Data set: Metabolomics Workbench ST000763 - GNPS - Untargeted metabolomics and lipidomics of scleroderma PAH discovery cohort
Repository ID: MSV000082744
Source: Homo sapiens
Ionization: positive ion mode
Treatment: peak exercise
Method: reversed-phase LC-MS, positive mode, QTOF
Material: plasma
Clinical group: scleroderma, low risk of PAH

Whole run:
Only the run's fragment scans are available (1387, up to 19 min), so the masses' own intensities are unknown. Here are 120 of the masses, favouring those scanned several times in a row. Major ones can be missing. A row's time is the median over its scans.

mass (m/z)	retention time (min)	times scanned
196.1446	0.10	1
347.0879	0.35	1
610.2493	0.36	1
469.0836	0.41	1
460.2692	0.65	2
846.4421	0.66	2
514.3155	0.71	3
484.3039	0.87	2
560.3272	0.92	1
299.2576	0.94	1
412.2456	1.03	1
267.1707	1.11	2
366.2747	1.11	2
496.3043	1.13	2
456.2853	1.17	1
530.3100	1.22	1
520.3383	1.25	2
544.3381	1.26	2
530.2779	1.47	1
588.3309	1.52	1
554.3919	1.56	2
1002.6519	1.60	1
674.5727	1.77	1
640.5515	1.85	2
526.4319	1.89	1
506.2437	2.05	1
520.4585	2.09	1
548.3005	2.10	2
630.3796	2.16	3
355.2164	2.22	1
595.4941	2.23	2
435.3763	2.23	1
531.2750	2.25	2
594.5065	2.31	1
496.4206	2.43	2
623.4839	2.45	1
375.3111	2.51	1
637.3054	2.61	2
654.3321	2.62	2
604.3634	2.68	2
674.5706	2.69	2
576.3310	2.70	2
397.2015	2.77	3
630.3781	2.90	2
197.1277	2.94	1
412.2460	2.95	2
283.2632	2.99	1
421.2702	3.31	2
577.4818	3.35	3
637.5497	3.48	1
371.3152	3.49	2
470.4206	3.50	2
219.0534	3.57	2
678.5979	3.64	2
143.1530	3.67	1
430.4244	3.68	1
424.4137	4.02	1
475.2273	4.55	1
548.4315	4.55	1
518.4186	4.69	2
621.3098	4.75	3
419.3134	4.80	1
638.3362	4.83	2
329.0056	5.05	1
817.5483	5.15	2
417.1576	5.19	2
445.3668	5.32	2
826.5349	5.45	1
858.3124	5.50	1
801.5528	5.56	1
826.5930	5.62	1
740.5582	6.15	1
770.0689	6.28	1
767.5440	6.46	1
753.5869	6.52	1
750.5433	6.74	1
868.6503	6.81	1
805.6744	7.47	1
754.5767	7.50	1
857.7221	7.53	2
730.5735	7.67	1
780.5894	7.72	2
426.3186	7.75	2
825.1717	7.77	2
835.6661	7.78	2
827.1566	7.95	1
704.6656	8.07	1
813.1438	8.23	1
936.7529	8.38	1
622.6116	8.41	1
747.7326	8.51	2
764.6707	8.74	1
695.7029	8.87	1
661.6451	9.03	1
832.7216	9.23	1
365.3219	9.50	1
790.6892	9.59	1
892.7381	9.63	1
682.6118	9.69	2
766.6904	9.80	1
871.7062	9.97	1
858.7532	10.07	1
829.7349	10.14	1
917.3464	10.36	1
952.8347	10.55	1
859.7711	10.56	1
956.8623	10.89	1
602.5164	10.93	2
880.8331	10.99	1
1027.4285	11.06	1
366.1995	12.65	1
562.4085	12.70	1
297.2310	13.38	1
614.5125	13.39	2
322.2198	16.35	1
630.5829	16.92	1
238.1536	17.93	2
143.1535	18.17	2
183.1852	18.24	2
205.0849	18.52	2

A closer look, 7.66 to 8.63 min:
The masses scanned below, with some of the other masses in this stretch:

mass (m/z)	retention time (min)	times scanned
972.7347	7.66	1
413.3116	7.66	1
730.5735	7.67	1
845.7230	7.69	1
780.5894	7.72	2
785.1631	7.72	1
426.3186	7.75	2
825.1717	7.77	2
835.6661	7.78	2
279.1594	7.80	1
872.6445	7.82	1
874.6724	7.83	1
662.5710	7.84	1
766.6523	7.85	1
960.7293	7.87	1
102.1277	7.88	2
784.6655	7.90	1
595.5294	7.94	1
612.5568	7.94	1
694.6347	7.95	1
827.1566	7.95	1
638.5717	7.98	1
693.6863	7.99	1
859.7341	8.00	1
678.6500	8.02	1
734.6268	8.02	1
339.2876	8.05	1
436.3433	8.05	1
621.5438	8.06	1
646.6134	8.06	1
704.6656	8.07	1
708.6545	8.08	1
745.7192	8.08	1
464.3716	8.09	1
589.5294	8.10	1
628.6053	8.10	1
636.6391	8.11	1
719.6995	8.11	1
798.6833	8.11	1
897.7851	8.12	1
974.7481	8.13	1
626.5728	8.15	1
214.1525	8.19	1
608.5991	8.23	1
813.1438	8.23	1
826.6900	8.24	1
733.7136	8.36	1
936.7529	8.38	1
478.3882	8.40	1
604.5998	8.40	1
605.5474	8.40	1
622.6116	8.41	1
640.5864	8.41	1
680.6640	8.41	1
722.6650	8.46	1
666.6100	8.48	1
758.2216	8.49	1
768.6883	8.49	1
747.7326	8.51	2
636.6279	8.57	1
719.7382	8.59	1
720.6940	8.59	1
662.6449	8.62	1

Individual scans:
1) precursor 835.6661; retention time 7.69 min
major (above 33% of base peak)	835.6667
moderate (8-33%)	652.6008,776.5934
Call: [M+Na]+ of SM 42:2;O2, C47H93N2O6P.
Peak formulas, by exact mass: 776.5934 = C44H84NNaO6P+ loss of C3H9N; 835.6667 = C47H93N2NaO6P+ precursor

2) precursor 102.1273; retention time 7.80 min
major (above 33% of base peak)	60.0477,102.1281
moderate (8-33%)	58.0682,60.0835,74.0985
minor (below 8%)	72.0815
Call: Best ion formula, uncertain: C6H16N+. Some main peaks are unassigned, so the spectrum may be mixed.

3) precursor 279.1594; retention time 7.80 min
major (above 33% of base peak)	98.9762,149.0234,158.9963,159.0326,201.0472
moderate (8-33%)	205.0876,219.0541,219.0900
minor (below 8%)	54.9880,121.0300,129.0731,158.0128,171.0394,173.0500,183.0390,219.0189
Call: Reads as calcium adduct ion (CaC10H27N2O4+).

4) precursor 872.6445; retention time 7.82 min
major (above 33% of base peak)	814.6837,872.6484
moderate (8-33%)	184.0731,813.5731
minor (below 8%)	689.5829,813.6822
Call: Ion formula C50H92NNaO7P+; adduct and structure open.

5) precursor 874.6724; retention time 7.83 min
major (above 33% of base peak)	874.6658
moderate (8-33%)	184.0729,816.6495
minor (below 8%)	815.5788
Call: Best ion formula, uncertain: C52H93NO7P+.
Peak formulas, by exact mass: 184.0729 = C5H15NO4P+; 874.6658 = C52H93NO7P+ precursor

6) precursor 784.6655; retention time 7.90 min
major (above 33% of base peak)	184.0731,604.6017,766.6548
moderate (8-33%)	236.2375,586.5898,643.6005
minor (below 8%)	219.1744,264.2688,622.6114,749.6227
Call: Neutral losses: H2O to 766.6548, C6H12O6 to 604.6017.

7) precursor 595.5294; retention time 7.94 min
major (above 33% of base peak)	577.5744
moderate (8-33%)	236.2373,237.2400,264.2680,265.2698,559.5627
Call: Best ion formula, uncertain: C37H71O5+. Some main peaks are unassigned, so the spectrum may be mixed.

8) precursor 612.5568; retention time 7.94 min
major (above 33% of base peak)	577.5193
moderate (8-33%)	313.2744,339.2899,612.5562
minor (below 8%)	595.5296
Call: The fragments point to diacylglycerol: DG 16:0_18:1, C37H70O5, [M+NH4]+. Double-bond positions are not determined.
Peak formulas, by exact mass: 313.2744 = C19H37O3+; 339.2899 = C21H39O3+; 577.5193 = C37H69O4+ loss of H2O + NH3; 595.5296 = C37H71O5+ loss of NH3; 612.5562 = C37H74NO5+ precursor

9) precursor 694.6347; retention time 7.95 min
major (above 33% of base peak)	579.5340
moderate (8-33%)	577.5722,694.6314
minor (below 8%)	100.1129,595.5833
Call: Best ion formula, uncertain: C43H84NO5+.
Peak formulas, by exact mass: 100.1129 = C6H14N+; 577.5722 = C42H73+; 579.5340 = C37H71O4+; 595.5833 = C42H75O+; 694.6314 = C43H84NO5+ precursor

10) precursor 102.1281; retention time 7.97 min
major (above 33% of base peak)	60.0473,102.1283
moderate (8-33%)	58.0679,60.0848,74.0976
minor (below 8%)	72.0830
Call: Ion C6H16N+, likely [M+H]+ of C6H15N; structure open.

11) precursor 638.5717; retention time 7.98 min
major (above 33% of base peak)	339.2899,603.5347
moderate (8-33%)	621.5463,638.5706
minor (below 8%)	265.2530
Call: diacylglycerol; DG 18:1_18:1; C39H72O5; [M+NH4]+. Chain lengths come from the fragments; sn-positions and double-bond positions are open.
Peak formulas, by exact mass: 339.2899 = C21H39O3+; 603.5347 = C39H71O4+ loss of H2O + NH3; 621.5463 = C39H73O5+ loss of NH3; 638.5706 = C39H76NO5+ precursor

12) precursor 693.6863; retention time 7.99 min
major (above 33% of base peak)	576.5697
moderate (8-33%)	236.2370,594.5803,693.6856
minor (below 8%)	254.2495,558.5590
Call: Ranked ion formulas (unconfirmed): C44H89N2O3+, score 0.63. The first would be C44H88N2O3 as [M+H]+. If C44H89N2O3+: assigned ions: 594.5803 C38H76NO3+, 576.5697 C38H74NO2+, 236.2370 C16H30N+.

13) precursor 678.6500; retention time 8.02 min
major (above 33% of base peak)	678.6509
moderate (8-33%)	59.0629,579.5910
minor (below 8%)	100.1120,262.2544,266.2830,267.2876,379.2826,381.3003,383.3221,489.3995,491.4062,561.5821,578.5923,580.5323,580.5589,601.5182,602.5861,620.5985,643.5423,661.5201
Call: Likely inorganic or metal-containing ion. A better scan would help confirm this.

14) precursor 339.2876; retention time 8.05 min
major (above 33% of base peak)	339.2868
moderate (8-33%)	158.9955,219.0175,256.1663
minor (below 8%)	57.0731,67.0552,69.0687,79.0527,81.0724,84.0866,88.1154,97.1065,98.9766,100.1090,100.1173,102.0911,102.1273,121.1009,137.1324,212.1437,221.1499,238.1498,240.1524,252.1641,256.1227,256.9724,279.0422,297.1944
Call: Fragments with one fitting formula: 137.1324 C10H17+, 121.1009 C9H13+, 102.1273 C6H16N+, 67.0552 C5H7+.

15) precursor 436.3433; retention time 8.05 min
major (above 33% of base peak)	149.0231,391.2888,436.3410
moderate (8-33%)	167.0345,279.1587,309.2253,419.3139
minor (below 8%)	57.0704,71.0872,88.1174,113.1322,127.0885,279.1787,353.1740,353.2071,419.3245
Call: Ion C26H46NO4+, likely [M+NH4]+ of C26H42O4; structure open. Class: Benzene and substituted derivatives. A better scan would help confirm this.
Peak formulas, by exact mass: 113.1322 = C8H17+; 149.0231 = C8H5O3+; 167.0345 = C8H7O4+; 279.1587 = C16H23O4+; 419.3139 = C26H43O4+ loss of NH3; 436.3410 = C26H46NO4+ precursor

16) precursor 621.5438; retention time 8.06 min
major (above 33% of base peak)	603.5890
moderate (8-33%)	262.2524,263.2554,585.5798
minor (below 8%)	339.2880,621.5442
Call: Appears at about the same time as scan 11, and together they fit one molecule, C39H72O5, as [M+NH4]+ there and [M+H]+ here. That would make the ion C39H73O5+.

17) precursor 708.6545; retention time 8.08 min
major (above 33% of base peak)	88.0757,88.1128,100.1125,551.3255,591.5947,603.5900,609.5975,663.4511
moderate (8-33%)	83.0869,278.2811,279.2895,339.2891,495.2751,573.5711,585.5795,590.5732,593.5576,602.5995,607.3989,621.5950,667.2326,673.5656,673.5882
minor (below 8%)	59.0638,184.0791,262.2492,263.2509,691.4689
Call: Fragments with one fitting formula: 100.1125 C6H14N+, 88.1128 C5H14N+, 88.0757 C4H10NO+.

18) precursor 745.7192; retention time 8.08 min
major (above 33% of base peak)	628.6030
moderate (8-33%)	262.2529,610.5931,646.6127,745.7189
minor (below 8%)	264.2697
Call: Ranked ion formulas (unconfirmed): C48H93N2O3+, score 0.64. The first would be C48H92N2O3 as [M+H]+. If C48H93N2O3+: assigned product ions: 646.6127 C42H80NO3+, 628.6030 C42H78NO2+, 264.2697 C18H34N+, 262.2529 C18H32N+.

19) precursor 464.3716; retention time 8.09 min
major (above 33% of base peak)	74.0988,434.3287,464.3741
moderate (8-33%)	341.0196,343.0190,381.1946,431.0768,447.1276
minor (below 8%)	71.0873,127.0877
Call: Best ion formula, uncertain: C28H50NO4+. A better scan would help confirm this.

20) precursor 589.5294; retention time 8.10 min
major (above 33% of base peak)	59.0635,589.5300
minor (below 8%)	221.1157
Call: Ion formula C37H69N2O3+; adduct and structure open. This ion alone may not settle the call.

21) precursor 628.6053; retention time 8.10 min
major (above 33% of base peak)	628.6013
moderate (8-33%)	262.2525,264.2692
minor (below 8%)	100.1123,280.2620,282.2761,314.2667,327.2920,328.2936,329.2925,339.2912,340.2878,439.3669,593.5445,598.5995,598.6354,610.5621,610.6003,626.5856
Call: Ion formula C42H78NO2+; adduct and structure open. A better scan would help confirm this.
Peak formulas, by exact mass: 262.2525 = C18H32N+; 264.2692 = C18H34N+; 280.2620 = C18H34NO+; 628.6013 = C42H78NO2+ precursor

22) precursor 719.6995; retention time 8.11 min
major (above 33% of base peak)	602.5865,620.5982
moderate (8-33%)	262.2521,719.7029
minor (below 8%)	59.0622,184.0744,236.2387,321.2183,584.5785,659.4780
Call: Ranked ion formulas (unconfirmed): C46H91N2O3+, score 0.22.

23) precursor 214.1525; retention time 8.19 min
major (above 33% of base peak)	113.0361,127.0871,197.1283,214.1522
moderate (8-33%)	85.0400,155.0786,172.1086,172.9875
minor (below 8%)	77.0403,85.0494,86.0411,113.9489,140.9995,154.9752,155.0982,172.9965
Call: Neutral losses: C3H9N to 155.0786.

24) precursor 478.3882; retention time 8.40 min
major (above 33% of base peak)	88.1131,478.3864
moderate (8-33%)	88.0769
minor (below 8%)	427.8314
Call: Best ion formula, uncertain: C29H52NO4+.
Peak formulas, by exact mass: 88.0769 = C4H10NO+; 88.1131 = C5H14N+; 478.3864 = C29H52NO4+ precursor

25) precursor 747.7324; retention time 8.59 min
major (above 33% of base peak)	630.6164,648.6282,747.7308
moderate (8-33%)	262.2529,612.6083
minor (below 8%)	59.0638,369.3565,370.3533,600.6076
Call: Ranked ion formulas (unconfirmed): C48H95N2O3+, score 0.72. The first would be C48H94N2O3 as [M+H]+. If C48H95N2O3+: peaks explained: 648.6282 C42H82NO3+, 630.6164 C42H80NO2+, 262.2529 C18H32N+.

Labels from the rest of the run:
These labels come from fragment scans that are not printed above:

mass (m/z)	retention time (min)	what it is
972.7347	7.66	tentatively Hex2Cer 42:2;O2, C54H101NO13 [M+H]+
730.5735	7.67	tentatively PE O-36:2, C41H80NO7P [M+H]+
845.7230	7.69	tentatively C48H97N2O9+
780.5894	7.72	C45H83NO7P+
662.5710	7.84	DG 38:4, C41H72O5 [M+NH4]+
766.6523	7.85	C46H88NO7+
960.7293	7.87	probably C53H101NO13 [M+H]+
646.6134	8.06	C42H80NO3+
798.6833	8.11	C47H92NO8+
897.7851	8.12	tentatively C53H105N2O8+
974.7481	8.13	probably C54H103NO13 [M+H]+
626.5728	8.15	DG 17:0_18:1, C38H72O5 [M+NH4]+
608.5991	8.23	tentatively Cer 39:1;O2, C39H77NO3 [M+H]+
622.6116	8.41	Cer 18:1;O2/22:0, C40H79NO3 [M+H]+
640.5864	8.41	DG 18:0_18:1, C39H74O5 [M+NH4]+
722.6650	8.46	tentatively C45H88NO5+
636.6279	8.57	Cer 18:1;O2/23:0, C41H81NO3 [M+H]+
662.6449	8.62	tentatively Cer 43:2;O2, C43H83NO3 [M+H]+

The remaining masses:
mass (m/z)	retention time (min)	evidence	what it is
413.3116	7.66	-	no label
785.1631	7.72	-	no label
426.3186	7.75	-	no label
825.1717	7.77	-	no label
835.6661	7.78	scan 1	SM 42:2;O2, C47H93N2O6P [M+Na]+
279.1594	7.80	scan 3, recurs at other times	probably a calcium adduct ion (perhaps background, or a peak's tail)
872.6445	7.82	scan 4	probably C50H92NNaO7P+
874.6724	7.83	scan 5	tentatively C52H93NO7P+
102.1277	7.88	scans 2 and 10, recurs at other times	probably C6H15N [M+H]+ (perhaps background, or a peak's tail)
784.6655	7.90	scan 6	no label
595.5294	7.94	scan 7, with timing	probably [M+H]+ of the molecule that gives 612.5568 (DG 16:0_18:1)
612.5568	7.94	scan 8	DG 16:0_18:1, C37H70O5 [M+NH4]+
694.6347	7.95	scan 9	tentatively C43H84NO5+
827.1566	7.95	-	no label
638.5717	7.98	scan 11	DG 18:1_18:1, C39H72O5 [M+NH4]+
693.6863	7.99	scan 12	no label
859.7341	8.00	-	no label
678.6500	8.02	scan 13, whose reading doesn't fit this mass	no label
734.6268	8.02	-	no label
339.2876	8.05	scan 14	no label
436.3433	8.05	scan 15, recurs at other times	probably C26H42O4 [M+NH4]+ (perhaps background, or a peak's tail)
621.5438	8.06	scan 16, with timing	probably [M+H]+ of the molecule that gives 638.5717 (DG 18:1_18:1)
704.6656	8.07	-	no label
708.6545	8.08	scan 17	no label
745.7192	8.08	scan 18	no label
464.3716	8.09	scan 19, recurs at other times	tentatively C28H50NO4+ (perhaps background, or a peak's tail)
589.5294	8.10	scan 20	probably C37H69N2O3+
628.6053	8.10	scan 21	probably C42H78NO2+
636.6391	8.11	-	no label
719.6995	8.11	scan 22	no label
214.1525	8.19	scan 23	no label
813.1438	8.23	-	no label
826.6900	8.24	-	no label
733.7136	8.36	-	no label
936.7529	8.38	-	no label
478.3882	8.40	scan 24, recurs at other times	tentatively C29H52NO4+ (perhaps background, or a peak's tail)
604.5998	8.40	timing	probably [M+H-H2O]+ of the molecule that gives 622.6116 (Cer 18:1;O2/22:0)
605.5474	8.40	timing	probably [M+H-H2O]+ of the molecule that gives 640.5864 (DG 18:0_18:1)
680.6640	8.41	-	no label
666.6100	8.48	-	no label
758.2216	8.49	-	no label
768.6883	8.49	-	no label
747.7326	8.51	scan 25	no label
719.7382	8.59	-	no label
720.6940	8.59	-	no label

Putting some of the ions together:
- At 7.94 min, 2 masses probably come from one molecule, DG 16:0_18:1 (C37H70O5): 612.5568 [M+NH4]+ and 595.5294 [M+H]+.
- At 7.98 min, 2 masses probably come from one molecule, DG 18:1_18:1 (C39H72O5): 638.5717 [M+NH4]+ and 621.5438 [M+H]+.
- At 8.41 min, 2 masses probably come from one molecule, Cer 18:1;O2/22:0 (C40H79NO3): 622.6116 [M+H]+ and 604.5998 [M+H-H2O]+.
- At 8.41 min, 2 masses probably come from one molecule, DG 18:0_18:1 (C39H74O5): 640.5864 [M+NH4]+ and 605.5474 [M+H-H2O]+.